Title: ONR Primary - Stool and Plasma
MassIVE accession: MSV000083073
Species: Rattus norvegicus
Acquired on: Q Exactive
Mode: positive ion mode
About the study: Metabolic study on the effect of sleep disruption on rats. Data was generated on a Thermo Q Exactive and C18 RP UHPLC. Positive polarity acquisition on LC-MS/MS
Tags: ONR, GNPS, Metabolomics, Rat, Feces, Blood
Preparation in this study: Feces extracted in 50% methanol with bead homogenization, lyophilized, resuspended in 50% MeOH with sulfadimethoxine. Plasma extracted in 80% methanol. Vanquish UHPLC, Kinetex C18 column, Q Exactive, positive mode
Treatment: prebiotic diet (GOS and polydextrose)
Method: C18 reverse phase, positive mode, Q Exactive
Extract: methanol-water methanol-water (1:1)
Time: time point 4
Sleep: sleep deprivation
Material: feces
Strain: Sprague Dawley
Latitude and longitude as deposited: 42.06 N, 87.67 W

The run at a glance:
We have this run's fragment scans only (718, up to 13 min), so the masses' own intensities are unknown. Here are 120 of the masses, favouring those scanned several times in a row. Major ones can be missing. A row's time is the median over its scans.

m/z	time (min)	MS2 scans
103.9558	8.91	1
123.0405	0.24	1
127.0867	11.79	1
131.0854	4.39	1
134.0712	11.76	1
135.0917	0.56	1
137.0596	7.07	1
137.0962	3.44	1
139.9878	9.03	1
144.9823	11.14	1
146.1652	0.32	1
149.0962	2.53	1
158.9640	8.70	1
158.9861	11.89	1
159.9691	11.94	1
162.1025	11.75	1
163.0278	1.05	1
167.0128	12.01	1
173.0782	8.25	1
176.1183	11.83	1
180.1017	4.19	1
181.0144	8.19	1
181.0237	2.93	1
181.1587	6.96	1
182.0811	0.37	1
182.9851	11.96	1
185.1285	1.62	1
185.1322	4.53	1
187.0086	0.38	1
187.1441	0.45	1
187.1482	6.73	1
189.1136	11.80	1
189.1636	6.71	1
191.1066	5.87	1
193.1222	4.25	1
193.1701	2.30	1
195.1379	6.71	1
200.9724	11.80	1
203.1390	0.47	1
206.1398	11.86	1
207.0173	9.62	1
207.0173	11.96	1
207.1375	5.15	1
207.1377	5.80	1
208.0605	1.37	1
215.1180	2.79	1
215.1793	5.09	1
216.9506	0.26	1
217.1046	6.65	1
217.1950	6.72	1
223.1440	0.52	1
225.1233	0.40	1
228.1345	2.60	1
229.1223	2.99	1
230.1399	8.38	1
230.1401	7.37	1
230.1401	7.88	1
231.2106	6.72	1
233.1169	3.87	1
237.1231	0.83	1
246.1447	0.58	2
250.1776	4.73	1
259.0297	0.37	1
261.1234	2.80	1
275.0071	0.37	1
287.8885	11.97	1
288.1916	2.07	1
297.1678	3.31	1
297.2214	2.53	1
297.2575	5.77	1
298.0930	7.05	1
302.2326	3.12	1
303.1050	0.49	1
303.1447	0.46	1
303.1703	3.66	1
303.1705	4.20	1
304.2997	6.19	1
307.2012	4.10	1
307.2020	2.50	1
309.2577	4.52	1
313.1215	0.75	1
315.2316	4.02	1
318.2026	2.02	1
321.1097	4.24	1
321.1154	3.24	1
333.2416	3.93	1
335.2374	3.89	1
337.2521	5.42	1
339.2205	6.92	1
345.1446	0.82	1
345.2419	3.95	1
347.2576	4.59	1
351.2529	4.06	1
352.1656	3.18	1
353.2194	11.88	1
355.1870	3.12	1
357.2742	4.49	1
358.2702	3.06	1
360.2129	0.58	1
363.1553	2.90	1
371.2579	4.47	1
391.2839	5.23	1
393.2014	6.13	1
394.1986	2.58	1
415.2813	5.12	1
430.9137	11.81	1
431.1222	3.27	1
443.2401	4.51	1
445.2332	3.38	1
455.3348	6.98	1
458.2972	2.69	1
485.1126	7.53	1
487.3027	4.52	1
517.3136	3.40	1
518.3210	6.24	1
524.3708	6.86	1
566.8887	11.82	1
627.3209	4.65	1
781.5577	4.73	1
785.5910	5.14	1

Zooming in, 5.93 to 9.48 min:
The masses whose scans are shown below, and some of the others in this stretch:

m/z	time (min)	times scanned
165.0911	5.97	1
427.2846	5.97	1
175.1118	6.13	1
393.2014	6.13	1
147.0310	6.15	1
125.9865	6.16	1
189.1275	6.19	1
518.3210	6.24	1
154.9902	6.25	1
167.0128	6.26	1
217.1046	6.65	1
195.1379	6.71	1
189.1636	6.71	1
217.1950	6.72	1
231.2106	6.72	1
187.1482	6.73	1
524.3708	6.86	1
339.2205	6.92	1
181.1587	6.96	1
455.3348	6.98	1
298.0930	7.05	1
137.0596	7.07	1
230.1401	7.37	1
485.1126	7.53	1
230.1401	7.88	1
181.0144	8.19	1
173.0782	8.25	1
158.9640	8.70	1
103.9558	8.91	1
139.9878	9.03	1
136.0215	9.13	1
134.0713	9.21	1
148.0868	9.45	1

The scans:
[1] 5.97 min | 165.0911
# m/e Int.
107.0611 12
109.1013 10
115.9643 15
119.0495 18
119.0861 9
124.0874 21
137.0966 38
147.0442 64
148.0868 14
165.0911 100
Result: The ion is C10H13O2+.

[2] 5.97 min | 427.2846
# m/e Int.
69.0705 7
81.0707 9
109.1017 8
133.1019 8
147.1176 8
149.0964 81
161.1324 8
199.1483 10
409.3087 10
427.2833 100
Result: Best ion formula, uncertain: C27H39O4+. (p = 0.73).
Assigned peaks:
- m/z 69.0705 C5H9+
- m/z 81.0707 C6H9+
- m/z 109.1017 C8H13+
- m/z 133.1019 C10H13+
- m/z 147.1176 C11H15+
- m/z 149.0964 C10H13O+
- m/z 161.1324 C12H17+
- m/z 199.1483 C15H19+
- m/z 427.2833 C27H39O4+ (precursor)

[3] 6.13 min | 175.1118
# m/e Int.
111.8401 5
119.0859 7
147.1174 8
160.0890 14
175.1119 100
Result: Likely formula C12H14O ([M+H]+, ion C12H15O+). (p = 0.85).
Assigned peaks:
- m/z 119.0859 C9H11+ (C3H4O lost)
- m/z 147.1174 C11H15+ (CO lost)
- m/z 160.0890 C11H12O+•
- m/z 175.1119 C12H15O+ (precursor)
Ranked candidates for C12H14O [M+H]+:
- 7,8-dimethyl-2,7-dihydrocyclohepta[b]pyran, CC1=CC2=C(C=CCO2)C=CC1C: 25%
- 3,3,5-trimethyl-1H-inden-2-one, Cc1ccc2c(c1)C(C)(C)C(=O)C2: 17%
- 3,5-bis(prop-1-enyl)cyclohexa-2,4-dien-1-one, CC=CC1=CC(=O)CC(C=CC)=C1: 11%
- none of these: 47%

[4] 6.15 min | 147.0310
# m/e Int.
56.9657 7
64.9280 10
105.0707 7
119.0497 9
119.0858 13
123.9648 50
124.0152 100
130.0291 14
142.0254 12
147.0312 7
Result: Not annotated.

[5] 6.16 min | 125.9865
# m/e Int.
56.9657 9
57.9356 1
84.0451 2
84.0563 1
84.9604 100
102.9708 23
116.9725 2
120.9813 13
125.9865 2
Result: Reads as calcium adduct ion (CaC3H4NO2+). (p = 0.65)

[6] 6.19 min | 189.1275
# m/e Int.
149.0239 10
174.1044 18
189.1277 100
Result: Likely formula C13H16O ([M+H]+, ion C13H17O+). (p = 0.77).
Assigned peaks:
- m/z 174.1044 C12H14O+•
- m/z 189.1277 C13H17O+ (precursor)

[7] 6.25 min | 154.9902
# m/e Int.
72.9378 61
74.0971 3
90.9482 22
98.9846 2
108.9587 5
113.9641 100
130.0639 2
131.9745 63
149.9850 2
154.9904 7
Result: Reads as inorganic or metal-containing ion. (p = 0.80)

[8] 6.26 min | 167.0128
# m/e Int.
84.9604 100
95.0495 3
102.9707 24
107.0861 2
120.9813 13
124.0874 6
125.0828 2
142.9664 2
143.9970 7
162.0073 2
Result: Reads as inorganic or metal-containing ion. (p = 0.80)

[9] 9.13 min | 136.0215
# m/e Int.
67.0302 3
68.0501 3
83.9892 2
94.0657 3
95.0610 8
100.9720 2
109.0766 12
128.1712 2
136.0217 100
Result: No annotation.

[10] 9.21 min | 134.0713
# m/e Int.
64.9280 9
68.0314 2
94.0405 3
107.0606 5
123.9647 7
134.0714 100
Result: The ion is C7H8N3+. This scan alone may not settle the call.

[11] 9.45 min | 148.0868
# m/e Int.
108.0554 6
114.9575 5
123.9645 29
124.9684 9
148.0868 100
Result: Best ion formula, uncertain: C8H10N3+. This scan alone may not settle the call.

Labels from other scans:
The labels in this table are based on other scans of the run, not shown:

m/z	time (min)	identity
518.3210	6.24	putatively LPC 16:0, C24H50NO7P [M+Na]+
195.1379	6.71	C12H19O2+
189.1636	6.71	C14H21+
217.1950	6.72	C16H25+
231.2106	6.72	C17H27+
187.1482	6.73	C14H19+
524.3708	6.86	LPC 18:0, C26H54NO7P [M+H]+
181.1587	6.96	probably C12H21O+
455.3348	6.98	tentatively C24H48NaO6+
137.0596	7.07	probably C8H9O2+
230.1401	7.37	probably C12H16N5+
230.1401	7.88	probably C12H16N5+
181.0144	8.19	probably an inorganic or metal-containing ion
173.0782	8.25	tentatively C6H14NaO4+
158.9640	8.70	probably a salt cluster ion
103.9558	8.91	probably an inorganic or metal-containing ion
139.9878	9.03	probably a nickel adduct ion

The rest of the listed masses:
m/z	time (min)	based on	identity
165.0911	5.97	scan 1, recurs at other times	probably C10H13O2+ (perhaps background, or a peak's tail)
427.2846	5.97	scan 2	tentatively C27H39O4+
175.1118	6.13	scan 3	probably C12H14O [M+H]+
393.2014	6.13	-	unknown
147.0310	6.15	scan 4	unknown
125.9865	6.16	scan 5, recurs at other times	probably a calcium adduct ion (perhaps background, or a peak's tail)
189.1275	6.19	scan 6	probably C13H16O [M+H]+
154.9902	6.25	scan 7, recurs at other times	probably an inorganic or metal-containing ion (perhaps background, or a peak's tail)
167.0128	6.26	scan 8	probably an inorganic or metal-containing ion
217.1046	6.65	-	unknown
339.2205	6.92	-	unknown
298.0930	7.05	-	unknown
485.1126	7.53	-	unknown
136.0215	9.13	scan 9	unknown
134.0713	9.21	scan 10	probably C7H8N3+
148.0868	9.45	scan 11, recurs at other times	tentatively C8H10N3+ (perhaps background, or a peak's tail)